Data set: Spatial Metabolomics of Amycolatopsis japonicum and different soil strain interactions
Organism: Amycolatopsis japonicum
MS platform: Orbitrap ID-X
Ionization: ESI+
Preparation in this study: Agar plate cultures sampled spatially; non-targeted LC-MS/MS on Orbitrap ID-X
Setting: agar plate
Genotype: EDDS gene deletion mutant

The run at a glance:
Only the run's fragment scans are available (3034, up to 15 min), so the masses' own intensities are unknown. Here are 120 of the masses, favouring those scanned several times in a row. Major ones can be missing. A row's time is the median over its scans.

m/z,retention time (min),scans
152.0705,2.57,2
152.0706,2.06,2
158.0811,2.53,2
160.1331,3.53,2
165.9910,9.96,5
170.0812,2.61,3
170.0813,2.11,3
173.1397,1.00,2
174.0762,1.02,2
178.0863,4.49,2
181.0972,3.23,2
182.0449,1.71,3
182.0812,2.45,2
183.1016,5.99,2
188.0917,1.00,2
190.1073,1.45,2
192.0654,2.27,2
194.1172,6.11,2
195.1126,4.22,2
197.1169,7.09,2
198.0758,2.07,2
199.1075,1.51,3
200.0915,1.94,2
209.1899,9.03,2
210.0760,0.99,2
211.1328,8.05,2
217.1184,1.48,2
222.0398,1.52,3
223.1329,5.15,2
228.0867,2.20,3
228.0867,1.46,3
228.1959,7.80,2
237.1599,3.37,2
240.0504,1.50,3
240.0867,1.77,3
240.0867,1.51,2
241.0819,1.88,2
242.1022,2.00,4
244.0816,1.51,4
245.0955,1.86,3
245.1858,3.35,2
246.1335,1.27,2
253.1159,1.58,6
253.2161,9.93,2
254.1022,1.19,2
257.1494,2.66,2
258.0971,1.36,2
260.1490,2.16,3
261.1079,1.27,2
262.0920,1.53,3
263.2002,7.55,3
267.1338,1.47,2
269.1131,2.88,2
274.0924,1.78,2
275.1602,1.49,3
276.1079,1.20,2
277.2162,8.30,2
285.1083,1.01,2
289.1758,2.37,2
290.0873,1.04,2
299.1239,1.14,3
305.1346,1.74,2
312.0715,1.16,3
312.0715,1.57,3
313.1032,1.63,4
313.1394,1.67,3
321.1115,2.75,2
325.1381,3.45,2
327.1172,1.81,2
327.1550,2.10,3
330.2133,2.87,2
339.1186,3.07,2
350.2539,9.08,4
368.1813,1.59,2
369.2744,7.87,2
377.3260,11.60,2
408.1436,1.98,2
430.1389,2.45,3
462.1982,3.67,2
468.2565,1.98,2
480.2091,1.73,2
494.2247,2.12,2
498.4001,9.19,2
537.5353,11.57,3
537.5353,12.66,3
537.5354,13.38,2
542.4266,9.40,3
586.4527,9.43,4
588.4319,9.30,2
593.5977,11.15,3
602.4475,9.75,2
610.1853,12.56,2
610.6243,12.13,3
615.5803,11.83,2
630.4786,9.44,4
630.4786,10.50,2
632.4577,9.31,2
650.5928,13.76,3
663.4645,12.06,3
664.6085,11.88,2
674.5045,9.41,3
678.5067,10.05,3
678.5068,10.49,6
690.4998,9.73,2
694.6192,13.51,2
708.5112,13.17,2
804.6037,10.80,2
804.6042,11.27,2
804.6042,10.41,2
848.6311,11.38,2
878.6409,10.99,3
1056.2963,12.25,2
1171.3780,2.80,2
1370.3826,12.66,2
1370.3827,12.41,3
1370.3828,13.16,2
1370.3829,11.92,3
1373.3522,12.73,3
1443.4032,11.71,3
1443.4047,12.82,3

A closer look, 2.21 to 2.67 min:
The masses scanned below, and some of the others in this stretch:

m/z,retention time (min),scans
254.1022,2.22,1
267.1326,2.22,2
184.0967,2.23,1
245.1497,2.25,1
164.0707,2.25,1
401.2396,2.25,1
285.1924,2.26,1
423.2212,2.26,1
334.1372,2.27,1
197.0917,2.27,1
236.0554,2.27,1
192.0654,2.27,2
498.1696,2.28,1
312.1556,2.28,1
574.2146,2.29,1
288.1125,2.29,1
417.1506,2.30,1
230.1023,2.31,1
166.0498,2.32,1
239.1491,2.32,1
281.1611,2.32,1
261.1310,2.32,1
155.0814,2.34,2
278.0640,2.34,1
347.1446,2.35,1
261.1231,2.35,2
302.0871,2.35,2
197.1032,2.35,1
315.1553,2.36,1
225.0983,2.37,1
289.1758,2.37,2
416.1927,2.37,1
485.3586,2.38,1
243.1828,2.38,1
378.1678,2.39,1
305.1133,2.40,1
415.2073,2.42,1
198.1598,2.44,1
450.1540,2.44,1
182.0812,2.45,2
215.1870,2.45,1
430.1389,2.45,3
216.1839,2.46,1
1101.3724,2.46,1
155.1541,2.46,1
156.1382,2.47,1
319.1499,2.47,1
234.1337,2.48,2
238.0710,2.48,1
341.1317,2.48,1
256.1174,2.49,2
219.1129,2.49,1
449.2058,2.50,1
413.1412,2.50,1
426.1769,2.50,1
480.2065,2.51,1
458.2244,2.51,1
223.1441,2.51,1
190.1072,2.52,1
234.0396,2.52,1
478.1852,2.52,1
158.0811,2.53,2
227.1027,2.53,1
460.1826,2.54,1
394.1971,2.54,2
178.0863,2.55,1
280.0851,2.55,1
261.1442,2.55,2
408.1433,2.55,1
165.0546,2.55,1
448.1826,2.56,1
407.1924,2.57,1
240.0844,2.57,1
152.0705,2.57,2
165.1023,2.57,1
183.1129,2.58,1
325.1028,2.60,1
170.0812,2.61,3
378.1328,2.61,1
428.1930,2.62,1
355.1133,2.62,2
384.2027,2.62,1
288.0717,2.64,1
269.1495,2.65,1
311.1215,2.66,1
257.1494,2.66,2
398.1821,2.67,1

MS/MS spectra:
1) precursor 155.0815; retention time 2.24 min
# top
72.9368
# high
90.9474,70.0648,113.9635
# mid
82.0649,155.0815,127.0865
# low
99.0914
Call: Best ion formula, uncertain: C7H11N2O2+. Some main peaks are unassigned, so the spectrum may be mixed.

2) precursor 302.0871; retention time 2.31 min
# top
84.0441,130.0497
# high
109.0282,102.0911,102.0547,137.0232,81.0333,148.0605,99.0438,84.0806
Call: Likely formula C12H15NO8 ([M+H]+, ion C12H16NO8+). Likely class: Carboxylic acids and derivatives.
Annotated peaks:
m/z 81.0333 C5H5O+
m/z 84.0441 C4H6NO+
m/z 84.0806 C5H10N+
m/z 99.0438 C5H7O2+
m/z 102.0547 C4H8NO2+
m/z 102.0911 C5H12NO+
m/z 109.0282 C6H5O2+
m/z 130.0497 C5H8NO3+
m/z 137.0232 C7H5O3+
m/z 148.0605 C5H10NO4+

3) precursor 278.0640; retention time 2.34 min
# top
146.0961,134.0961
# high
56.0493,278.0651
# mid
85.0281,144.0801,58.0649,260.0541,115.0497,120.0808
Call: Formula candidates: C14H13FNO2S+, score 0.82; C17H12NOS+, score 0.12. Top candidate: [M+H]+ of C14H12FNO2S. Under C14H13FNO2S+: assigned product ions: 260.0541 C14H11FNOS+, 146.0961 C10H12N+, 144.0801 C10H10N+, 85.0281 C4H5O2+, 58.0649 C3H8N+, 56.0493 C3H6N+.

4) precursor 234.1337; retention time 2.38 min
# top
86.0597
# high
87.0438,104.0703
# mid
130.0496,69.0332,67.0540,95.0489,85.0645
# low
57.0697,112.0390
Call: [M+H]+ of Hopantenic acid (C10H19NO5); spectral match. CC(C)(CO)C(O)C(=O)NCCCC(=O)O Isomers are not excluded.
Annotated peaks:
m/z 57.0697 C4H9+
m/z 67.0540 C5H7+
m/z 69.0332 C4H5O+
m/z 85.0645 C5H9O+
m/z 86.0597 C4H8NO+
m/z 87.0438 C4H7O2+ (piece *CCCC(=O)O)
m/z 95.0489 C6H7O+
m/z 104.0703 C4H10NO2+ (piece *NCCCC(=O)O)
m/z 112.0390 C5H6NO2+
m/z 130.0496 C5H8NO3+ (piece *C(=O)NCCCC(=O)O)

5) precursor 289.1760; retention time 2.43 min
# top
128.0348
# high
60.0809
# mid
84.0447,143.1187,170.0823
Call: Small ions: 84.0447 C4H6NO+, 60.0809 C3H10N+.

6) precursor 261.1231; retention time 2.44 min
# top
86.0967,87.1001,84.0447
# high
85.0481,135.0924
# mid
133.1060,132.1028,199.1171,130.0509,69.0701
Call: Likely formula C14H16N2O3 ([M+H]+, ion C14H17N2O3+).
Annotated peaks:
m/z 69.0701 C5H9+
m/z 84.0447 C4H6NO+
m/z 86.0967 C5H12N+

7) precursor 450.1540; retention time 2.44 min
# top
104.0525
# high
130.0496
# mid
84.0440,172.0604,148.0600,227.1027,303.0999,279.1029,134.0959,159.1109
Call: Small ions: 148.0600 C5H10NO4+, 134.0959 C9H12N+, 130.0496 C5H8NO3+, 84.0440 C4H6NO+. Formula candidates: C17H28N3O9S+, score 0.36.

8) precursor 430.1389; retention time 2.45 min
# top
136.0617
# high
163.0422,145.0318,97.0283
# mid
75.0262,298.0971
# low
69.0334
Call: Likely formula C16H23N5O7S ([M+H]+, ion C16H24N5O7S+).
Structure candidates for C16H23N5O7S [M+H]+, most likely first:
0.20 CSCC1OC(n2cnc3c(NC4OC(CO)C(O)C4O)ncnc32)C(O)C1O (in silico)
0.80 not listed
Annotated peaks:
m/z 75.0262 C3H7S+
m/z 97.0283 C5H5O2+
m/z 136.0617 C5H6N5+
m/z 145.0318 C6H9O2S+
m/z 163.0422 C6H11O3S+

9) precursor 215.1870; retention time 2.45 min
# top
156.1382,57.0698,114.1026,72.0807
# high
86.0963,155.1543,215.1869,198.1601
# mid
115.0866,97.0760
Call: Likely formula C10H22N4O ([M+H]+, ion C10H23N4O+).
Structure candidates for C10H22N4O [M+H]+, most likely first:
0.10 CC(C)CC(=O)NCCCCNC(=N)N (in silico)
0.03 N-[4-(diaminomethylideneamino)butyl]pentanamide, CCCCC(=O)NCCCCNC(=N)N (in silico)
0.87 not listed
Annotated peaks:
m/z 57.0698 C4H9+
m/z 72.0807 C4H10N+
m/z 86.0963 C5H12N+
m/z 97.0760 C5H9N2+
m/z 114.1026 C5H12N3+
m/z 115.0866 C5H11N2O+
m/z 155.1543 C9H19N2+
m/z 156.1382 C9H18NO+
m/z 198.1601 C10H20N3O+
m/z 215.1869 C10H23N4O+ precursor

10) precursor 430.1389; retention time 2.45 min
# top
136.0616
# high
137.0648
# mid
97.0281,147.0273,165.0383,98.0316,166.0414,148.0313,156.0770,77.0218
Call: Likely formula C16H23N5O7S ([M+H]+, ion C16H24N5O7S+). This scan alone may not settle the call.
Structure candidates for C16H23N5O7S [M+H]+, most likely first:
0.16 CSCC1OC(n2cnc3c(NC4OC(CO)C(O)C4O)ncnc32)C(O)C1O (in silico)
0.84 not listed
Annotated peaks:
m/z 97.0281 C5H5O2+
m/z 136.0616 C5H6N5+
m/z 156.0770 C6H10N3O2+
m/z 165.0383 C5H9O6+

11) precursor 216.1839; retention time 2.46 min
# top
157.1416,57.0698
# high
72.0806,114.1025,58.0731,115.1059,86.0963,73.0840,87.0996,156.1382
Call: Small ions: 156.1382 C9H18NO+.

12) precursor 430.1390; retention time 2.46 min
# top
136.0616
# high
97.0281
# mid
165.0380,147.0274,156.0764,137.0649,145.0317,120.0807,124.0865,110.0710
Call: Likely formula C16H23N5O7S ([M+H]+, ion C16H24N5O7S+). This scan alone may not settle the call.
Structure candidates for C16H23N5O7S [M+H]+, most likely first:
0.16 CSCC1OC(n2cnc3c(NC4OC(CO)C(O)C4O)ncnc32)C(O)C1O (in silico)
0.84 not listed
Annotated peaks:
m/z 97.0281 C5H5O2+
m/z 110.0710 C5H8N3+
m/z 120.0807 C8H10N+
m/z 124.0865 C6H10N3+
m/z 136.0616 C5H6N5+
m/z 145.0317 C6H9O2S+
m/z 156.0764 C6H10N3O2+

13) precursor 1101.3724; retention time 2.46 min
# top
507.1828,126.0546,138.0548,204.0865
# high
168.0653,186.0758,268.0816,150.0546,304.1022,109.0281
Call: Small ions: 168.0653 C8H10NO3+, 138.0548 C7H8NO2+, 126.0546 C6H8NO2+, 109.0281 C6H5O2+.

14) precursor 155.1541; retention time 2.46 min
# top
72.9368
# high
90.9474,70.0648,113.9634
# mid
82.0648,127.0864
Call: Best ion formula, uncertain: C9H19N2+. Possibly formed in the source. Some main peaks are unassigned, so the spectrum may be mixed.

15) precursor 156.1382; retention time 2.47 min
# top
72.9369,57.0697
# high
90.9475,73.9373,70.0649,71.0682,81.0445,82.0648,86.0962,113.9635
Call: The ion is C9H18NO+. Possibly formed in the source. Some main peaks are unassigned, so the spectrum may be mixed.

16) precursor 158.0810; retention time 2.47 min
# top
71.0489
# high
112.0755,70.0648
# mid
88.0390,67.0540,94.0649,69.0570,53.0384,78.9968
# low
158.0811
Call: Likely formula C7H11NO3 ([M+H]+, ion C7H12NO3+).
Annotated peaks:
m/z 53.0384 C4H5+
m/z 67.0540 C5H7+
m/z 70.0648 C4H8N+
m/z 71.0489 C4H7O+
m/z 88.0390 C3H6NO2+
m/z 94.0649 C6H8N+
m/z 112.0755 C6H10NO+
m/z 158.0811 C7H12NO3+ precursor

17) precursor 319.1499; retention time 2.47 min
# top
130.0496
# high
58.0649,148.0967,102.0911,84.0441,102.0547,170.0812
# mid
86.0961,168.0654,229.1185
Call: Likely formula C13H22N2O7 ([M+H]+, ion C13H23N2O7+).
Annotated peaks:
m/z 58.0649 C3H8N+
m/z 84.0441 C4H6NO+
m/z 86.0961 C5H12N+
m/z 102.0547 C4H8NO2+
m/z 102.0911 C5H12NO+
m/z 130.0496 C5H8NO3+
m/z 148.0967 C6H14NO3+
m/z 168.0654 C8H10NO3+
m/z 170.0812 C8H12NO3+
m/z 229.1185 C10H17N2O4+

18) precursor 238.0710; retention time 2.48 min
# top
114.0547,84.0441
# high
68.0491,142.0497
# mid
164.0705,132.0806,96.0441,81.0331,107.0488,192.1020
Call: Tentatively O=C(CN1C(=O)CCC1C(=O)O)c1ccco1 (C11H11NO5, [M+H]+). Likely class: Carboxylic acids and derivatives.
Structure candidates for C11H11NO5 [M+H]+, most likely first:
0.53 O=C(CN1C(=O)CCC1C(=O)O)c1ccco1
0.47 not listed
Annotated peaks:
m/z 68.0491 C4H6N+
m/z 81.0331 C5H5O+
m/z 84.0441 C4H6NO+
m/z 96.0441 C5H6NO+
m/z 107.0488 C7H7O+
m/z 114.0547 C5H8NO2+
m/z 132.0806 C9H10N+
m/z 142.0497 C6H8NO3+
m/z 164.0705 C9H10NO2+

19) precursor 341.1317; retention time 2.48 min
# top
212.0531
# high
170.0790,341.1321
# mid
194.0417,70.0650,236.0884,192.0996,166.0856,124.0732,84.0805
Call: Appears at about the same time as scan 17, and together they fit one molecule, C13H22N2O7, as [M+H]+ there and [M+Na]+ here. So this ion is probably C13H22N2NaO7+.
Annotated peaks:
m/z 70.0650 C4H8N+
m/z 84.0805 C5H10N+
m/z 124.0732 C5H11NNaO+
m/z 166.0856 C9H12NO2+
m/z 170.0790 C6H13NNaO3+
m/z 192.0996 C9H15NNaO2+
m/z 194.0417 C7H9NNaO4+
m/z 212.0531 C7H11NNaO5+
m/z 236.0884 C10H15NNaO4+
m/z 341.1321 C13H22N2NaO7+ precursor

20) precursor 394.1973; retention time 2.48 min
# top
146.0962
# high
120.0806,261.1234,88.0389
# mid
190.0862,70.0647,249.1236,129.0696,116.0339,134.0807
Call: Best ion formula, uncertain: C19H28N3O6+.
Annotated peaks:
m/z 70.0647 C4H8N+
m/z 88.0389 C3H6NO2+
m/z 116.0339 C4H6NO3+
m/z 120.0806 C8H10N+
m/z 129.0696 C10H9+
m/z 134.0807 C5H12NO3+
m/z 146.0962 C10H12N+
m/z 190.0862 C11H12NO2+
m/z 249.1236 C13H17N2O3+
m/z 261.1234 C14H17N2O3+

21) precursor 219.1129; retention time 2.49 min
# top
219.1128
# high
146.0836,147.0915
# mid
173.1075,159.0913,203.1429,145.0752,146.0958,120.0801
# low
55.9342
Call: The ion is C12H15N2O2+.
Annotated peaks:
m/z 120.0801 C8H10N+
m/z 145.0752 C9H9N2+
m/z 146.0836 C9H10N2+•
m/z 146.0958 C10H12N+
m/z 147.0915 C9H11N2+
m/z 159.0913 C10H11N2+
m/z 173.1075 C11H13N2+
m/z 219.1128 C12H15N2O2+ precursor

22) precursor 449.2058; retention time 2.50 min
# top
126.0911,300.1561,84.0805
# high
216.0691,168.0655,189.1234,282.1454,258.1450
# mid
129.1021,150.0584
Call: Likely formula C18H32N4O7S ([M+H]+, ion C18H33N4O7S+). Likely class: Carboxylic acids and derivatives.
Structure candidates for C18H32N4O7S [M+H]+, most likely first:
0.13 CSCCC(NC(=O)CCC(N)C(=O)NC(CCCCNC(C)=O)C(=O)O)C(=O)O (in silico)
0.87 not listed
Annotated peaks:
m/z 84.0805 C5H10N+
m/z 126.0911 C7H12NO+
m/z 129.1021 C6H13N2O+
m/z 150.0584 C5H12NO2S+
m/z 168.0655 C8H10NO3+
m/z 189.1234 C8H17N2O3+
m/z 216.0691 C9H14NO3S+
m/z 258.1450 C11H20N3O4+
m/z 282.1454 C15H22O5+•
m/z 300.1561 C15H24O6+•

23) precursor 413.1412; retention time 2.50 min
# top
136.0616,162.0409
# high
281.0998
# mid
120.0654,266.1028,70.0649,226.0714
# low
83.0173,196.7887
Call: Likely N6-Threonylcarbamoyladenosine, CC(O)C(NC(=O)Nc1ncnc2c1ncn2C1OC(CO)C(O)C1O)C(=O)O (C15H20N6O8, [M+H]+). Likely class: Purine nucleosides.
Structure candidates for C15H20N6O8 [M+H]+, most likely first:
0.75 N6-Threonylcarbamoyladenosine, CC(O)C(NC(=O)Nc1ncnc2c1ncn2C1OC(CO)C(O)C1O)C(=O)O
0.25 not listed
Annotated peaks:
m/z 70.0649 C4H8N+
m/z 120.0654 C4H10NO3+ (piece *NC(C(=O)O)C(C)O)
m/z 136.0616 C5H6N5+ protonated adenine
m/z 162.0409 C6H4N5O+
m/z 266.1028 C14H12N5O+
m/z 281.0998 C12H15N3O5+•

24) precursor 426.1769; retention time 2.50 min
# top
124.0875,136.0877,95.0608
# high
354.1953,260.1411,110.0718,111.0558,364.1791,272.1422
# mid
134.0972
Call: Likely formula C21H23N5O5 ([M+H]+, ion C21H24N5O5+).
Annotated peaks:
m/z 95.0608 C5H7N2+
m/z 110.0718 C5H8N3+
m/z 111.0558 C5H7N2O+
m/z 124.0875 C6H10N3+
m/z 136.0877 C9H12O+•

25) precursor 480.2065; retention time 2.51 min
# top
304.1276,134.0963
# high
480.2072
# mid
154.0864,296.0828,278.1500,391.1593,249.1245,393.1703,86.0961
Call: Small ions: 154.0864 C8H12NO2+, 134.0963 C9H12N+, 86.0961 C5H12N+.

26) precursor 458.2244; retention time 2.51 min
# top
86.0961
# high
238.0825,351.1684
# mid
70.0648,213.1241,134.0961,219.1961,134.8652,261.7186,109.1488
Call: Small ions: 134.0961 C9H12N+, 86.0961 C5H12N+, 70.0648 C4H8N+.

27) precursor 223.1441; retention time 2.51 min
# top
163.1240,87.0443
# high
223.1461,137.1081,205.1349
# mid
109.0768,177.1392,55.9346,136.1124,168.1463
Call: Best ion formula, uncertain: C12H19N2O2+.

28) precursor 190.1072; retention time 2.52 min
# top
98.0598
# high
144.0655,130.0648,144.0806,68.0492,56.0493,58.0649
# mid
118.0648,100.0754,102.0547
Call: The ion is C8H16NO4+. Likely class: Carboxylic acids and derivatives.
Annotated peaks:
m/z 56.0493 C3H6N+
m/z 58.0649 C3H8N+
m/z 68.0492 C4H6N+
m/z 98.0598 C5H8NO+
m/z 100.0754 C5H10NO+
m/z 102.0547 C4H8NO2+
m/z 118.0648 C8H8N+
m/z 144.0655 C6H10NO3+

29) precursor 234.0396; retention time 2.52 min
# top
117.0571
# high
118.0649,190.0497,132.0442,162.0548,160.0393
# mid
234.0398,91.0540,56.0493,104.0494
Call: Likely formula C11H7NO5 ([M+H]+, ion C11H8NO5+).
Structure candidates for C11H7NO5 [M+H]+, most likely first:
0.13 5-(1,3-oxazol-2-yl)benzene-1,3-dicarboxylic acid, O=C(O)c1cc(C(=O)O)cc(-c2ncco2)c1
0.87 not listed
Annotated peaks:
m/z 104.0494 C7H6N+
m/z 117.0571 C8H7N+•
m/z 118.0649 C8H8N+
m/z 132.0442 C8H6NO+
m/z 160.0393 C9H6NO2+
m/z 162.0548 C9H8NO2+
m/z 190.0497 C10H8NO3+
m/z 234.0398 C11H8NO5+ precursor

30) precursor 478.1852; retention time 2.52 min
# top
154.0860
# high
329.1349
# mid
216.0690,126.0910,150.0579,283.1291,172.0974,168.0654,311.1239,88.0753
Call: Small ions: 168.0654 C8H10NO3+, 154.0860 C8H12NO2+, 126.0910 C7H12NO+. Formula candidates: C19H32N3O9S+, score 0.43.

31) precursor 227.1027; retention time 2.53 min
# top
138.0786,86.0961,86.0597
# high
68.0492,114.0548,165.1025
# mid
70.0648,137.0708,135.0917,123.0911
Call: Likely formula C10H14N2O4 ([M+H]+, ion C10H15N2O4+).
Annotated peaks:
m/z 68.0492 C4H6N+
m/z 70.0648 C4H8N+
m/z 86.0597 C4H8NO+
m/z 86.0961 C5H12N+
m/z 114.0548 C5H8NO2+
m/z 123.0911 C7H11N2+
m/z 135.0917 C8H11N2+
m/z 137.0708 C7H9N2O+
m/z 138.0786 C7H10N2O+•
m/z 165.1025 C9H13N2O+

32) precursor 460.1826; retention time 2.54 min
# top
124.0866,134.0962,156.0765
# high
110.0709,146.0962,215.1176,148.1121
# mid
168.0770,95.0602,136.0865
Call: Formula candidates: C21H26N5O7+, score 0.57. Top candidate: [M+H]+ of C21H25N5O7. Under C21H26N5O7+: assigned product ions: 215.1176 C13H15N2O+, 168.0770 C7H10N3O2+, 156.0765 C6H10N3O2+, 148.1121 C10H14N+, 146.0962 C10H12N+, 136.0865 C7H10N3+, 134.0962 C9H12N+, 124.0866 C6H10N3+, 110.0709 C5H8N3+, 95.0602 C5H7N2+.

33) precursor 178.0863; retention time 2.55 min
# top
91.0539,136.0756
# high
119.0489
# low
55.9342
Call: The ion is C10H12NO2+.
Structure candidates, most likely first:
0.19 N-[(E)-2-(4-hydroxyphenyl)ethenyl]acetamide, CC(=O)NC=Cc1ccc(O)cc1 as [M+H]+
0.03 N-acetyloctopamine, CC(=O)NCC(O)c1ccc(O)cc1 as [M+H-H2O]+
0.78 not listed
Annotated peaks:
m/z 91.0539 C7H7+
m/z 119.0489 C8H7O+
m/z 136.0756 C8H10NO+

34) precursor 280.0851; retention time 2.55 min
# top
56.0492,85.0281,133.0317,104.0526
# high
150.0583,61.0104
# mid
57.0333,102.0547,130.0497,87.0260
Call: Likely formula C10H17NO6S ([M+H]+, ion C10H18NO6S+). Likely class: Carboxylic acids and derivatives.
Structure candidates for C10H17NO6S [M+H]+, most likely first:
0.20 CSCCC(NC(=O)CCC(O)C(=O)O)C(=O)O (in silico)
0.80 not listed
Annotated peaks:
m/z 56.0492 C3H6N+
m/z 57.0333 C3H5O+
m/z 61.0104 C2H5S+
m/z 85.0281 C4H5O2+
m/z 87.0260 C4H7S+
m/z 102.0547 C4H8NO2+
m/z 104.0526 C4H10NS+
m/z 130.0497 C5H8NO3+
m/z 133.0317 C5H9O2S+
m/z 150.0583 C5H12NO2S+

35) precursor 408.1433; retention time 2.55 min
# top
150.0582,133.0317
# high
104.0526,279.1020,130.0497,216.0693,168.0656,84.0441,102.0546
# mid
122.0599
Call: Tentatively gamma-Glutamyl-gamma-glutamyl-methionine, CSCCC(NC(=O)CCC(NC(=O)CCC(N)C(=O)O)C(=O)O)C(=O)O (C15H25N3O8S, [M+H]+). Likely class: Carboxylic acids and derivatives.
Structure candidates for C15H25N3O8S [M+H]+, most likely first:
0.53 gamma-Glutamyl-gamma-glutamyl-methionine, CSCCC(NC(=O)CCC(NC(=O)CCC(N)C(=O)O)C(=O)O)C(=O)O
0.47 not listed
Annotated peaks:
m/z 84.0441 C4H6NO+
m/z 102.0546 C4H8NO2+
m/z 104.0526 C4H10NS+
m/z 122.0599 C7H8NO+
m/z 130.0497 C5H8NO3+
m/z 133.0317 C5H9O2S+
m/z 150.0582 C5H12NO2S+
m/z 168.0656 C8H10NO3+
m/z 216.0693 C9H14NO3S+
m/z 279.1020 C13H17N3O2S+•

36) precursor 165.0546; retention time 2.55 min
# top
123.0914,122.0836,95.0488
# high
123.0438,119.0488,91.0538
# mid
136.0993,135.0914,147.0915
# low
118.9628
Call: The ion is C9H9O3+. This scan alone may not settle the call. Some main peaks are unassigned, so the spectrum may be mixed.

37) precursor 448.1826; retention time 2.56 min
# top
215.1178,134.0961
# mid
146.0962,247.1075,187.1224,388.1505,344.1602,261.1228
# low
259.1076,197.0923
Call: Small ions: 146.0962 C10H12N+, 134.0961 C9H12N+.

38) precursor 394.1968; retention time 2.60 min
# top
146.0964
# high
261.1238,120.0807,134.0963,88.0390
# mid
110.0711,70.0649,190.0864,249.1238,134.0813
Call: Best ion formula, uncertain: C19H28N3O6+.
Annotated peaks:
m/z 70.0649 C4H8N+
m/z 88.0390 C3H6NO2+
m/z 110.0711 C5H8N3+
m/z 120.0807 C8H10N+
m/z 134.0813 C5H12NO3+
m/z 134.0963 C9H12N+
m/z 146.0964 C10H12N+
m/z 190.0864 C11H12NO2+
m/z 261.1238 C14H17N2O3+

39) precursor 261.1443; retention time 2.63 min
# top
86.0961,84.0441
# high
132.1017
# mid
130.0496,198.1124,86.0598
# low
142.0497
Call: The ion is C11H21N2O5+. Possibly formed in the source.
Annotated peaks:
m/z 84.0441 C4H6NO+
m/z 86.0598 C4H8NO+
m/z 86.0961 C5H12N+
m/z 130.0496 C5H8NO3+
m/z 132.1017 C6H14NO2+
m/z 198.1124 C10H16NO3+

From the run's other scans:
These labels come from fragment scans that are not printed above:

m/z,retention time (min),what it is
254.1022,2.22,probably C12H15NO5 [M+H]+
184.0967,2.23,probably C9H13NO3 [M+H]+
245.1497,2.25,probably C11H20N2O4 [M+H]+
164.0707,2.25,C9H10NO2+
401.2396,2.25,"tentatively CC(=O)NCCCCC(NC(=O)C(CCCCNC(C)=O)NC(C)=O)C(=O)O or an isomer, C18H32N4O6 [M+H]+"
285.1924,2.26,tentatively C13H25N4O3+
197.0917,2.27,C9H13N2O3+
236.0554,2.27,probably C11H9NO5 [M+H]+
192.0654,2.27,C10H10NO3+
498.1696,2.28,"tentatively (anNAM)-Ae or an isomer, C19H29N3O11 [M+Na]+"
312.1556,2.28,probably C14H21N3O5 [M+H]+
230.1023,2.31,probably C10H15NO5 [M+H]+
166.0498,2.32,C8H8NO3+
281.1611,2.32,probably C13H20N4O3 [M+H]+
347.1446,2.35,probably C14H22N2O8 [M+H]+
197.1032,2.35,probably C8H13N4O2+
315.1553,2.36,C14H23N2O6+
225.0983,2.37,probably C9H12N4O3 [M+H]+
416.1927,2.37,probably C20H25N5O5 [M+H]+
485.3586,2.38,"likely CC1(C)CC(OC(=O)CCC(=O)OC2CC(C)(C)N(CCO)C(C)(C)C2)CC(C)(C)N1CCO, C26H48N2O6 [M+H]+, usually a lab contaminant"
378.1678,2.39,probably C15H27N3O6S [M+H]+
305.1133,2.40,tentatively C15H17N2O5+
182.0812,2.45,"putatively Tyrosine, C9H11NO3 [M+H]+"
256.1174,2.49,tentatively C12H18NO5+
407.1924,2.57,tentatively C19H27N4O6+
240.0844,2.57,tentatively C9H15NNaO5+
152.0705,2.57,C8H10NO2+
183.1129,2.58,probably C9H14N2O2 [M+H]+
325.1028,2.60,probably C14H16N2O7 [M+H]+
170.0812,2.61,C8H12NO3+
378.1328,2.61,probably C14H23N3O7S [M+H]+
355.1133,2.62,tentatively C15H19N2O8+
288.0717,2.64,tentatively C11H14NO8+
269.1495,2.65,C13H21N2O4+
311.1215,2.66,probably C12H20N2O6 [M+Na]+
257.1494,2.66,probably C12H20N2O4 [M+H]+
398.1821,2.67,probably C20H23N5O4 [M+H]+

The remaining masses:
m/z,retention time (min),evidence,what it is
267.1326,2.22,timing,probably [M+Na]+ of the molecule that gives 245.1497 (C11H20N2O4)
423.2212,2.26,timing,probably [M+Na]+ of the molecule that gives 401.2396 (C18H32N4O6)
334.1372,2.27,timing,probably [M+Na]+ of the molecule that gives 312.1556 (C14H21N3O5)
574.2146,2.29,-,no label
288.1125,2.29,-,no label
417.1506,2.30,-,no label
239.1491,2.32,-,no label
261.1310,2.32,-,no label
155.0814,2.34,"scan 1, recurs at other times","tentatively C7H11N2O2+ (the spectrum may be mixed) (perhaps background, or a peak's tail)"
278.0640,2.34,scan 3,no label
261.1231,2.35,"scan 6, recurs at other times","probably C14H16N2O3 [M+H]+ (perhaps background, or a peak's tail)"
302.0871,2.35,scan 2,probably C12H15NO8 [M+H]+
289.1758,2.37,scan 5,no label
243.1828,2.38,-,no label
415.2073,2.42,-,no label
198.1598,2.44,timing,probably [M+H-NH3]+ of the molecule that gives 215.1870 (C10H22N4O)
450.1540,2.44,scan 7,no label
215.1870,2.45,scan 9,probably C10H22N4O [M+H]+
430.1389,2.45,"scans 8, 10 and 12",probably C16H23N5O7S [M+H]+
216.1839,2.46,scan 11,no label
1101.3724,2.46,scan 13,no label
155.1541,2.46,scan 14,tentatively C9H19N2+ (the spectrum may be mixed)
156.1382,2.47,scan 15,probably C9H18NO+ (the spectrum may be mixed)
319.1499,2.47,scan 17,probably C13H22N2O7 [M+H]+
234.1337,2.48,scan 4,"putatively Hopantenic acid, C10H19NO5 [M+H]+"
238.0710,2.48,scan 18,"tentatively O=C(CN1C(=O)CCC1C(=O)O)c1ccco1, C11H11NO5 [M+H]+"
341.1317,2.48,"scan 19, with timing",probably [M+Na]+ of the molecule that gives 319.1499 (C13H22N2O7)
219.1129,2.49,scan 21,C12H15N2O2+
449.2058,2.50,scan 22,probably C18H32N4O7S [M+H]+
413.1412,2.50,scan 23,"likely N6-Threonylcarbamoyladenosine, C15H20N6O8 [M+H]+"
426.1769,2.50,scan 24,probably C21H23N5O5 [M+H]+
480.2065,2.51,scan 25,no label
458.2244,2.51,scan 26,no label
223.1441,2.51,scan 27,tentatively C12H19N2O2+
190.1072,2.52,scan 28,C8H16NO4+
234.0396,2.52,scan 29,probably C11H7NO5 [M+H]+
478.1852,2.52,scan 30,no label
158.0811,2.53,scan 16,probably C7H11NO3 [M+H]+
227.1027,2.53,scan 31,probably C10H14N2O4 [M+H]+
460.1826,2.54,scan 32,no label
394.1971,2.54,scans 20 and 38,tentatively C19H28N3O6+
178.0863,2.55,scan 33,C10H12NO2+
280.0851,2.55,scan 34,probably C10H17NO6S [M+H]+
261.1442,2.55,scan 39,C11H21N2O5+
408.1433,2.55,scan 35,"tentatively gamma-Glutamyl-gamma-glutamyl-methionine, C15H25N3O8S [M+H]+"
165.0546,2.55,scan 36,probably C9H9O3+ (the spectrum may be mixed)
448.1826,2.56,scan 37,no label
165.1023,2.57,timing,probably [M+H-H2O]+ of the molecule that gives 183.1129 (C9H14N2O2)
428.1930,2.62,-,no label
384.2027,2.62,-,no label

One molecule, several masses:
- At 2.25 min, 2 masses probably come from one molecule, C11H20N2O4: 245.1497 [M+H]+ and 267.1326 [M+Na]+.
- At 2.25 min, 2 masses probably come from one molecule, tentatively CC(=O)NCCCCC(NC(=O)C(CCCCNC(C)=O)NC(C)=O)C(=O)O or an isomer (C18H32N4O6): 401.2396 [M+H]+ and 423.2212 [M+Na]+.
- At 2.28 min, 2 masses probably come from one molecule, C14H21N3O5: 312.1556 [M+H]+ and 334.1372 [M+Na]+.
- At 2.45 min, 2 masses probably come from one molecule, C10H22N4O: 215.1870 [M+H]+ and 198.1598 [M+H-NH3]+.
- At 2.47 min, 2 masses probably come from one molecule, C13H22N2O7: 319.1499 [M+H]+ and 341.1317 [M+Na]+.
- At 2.58 min, 2 masses probably come from one molecule, C9H14N2O2: 183.1129 [M+H]+ and 165.1023 [M+H-H2O]+.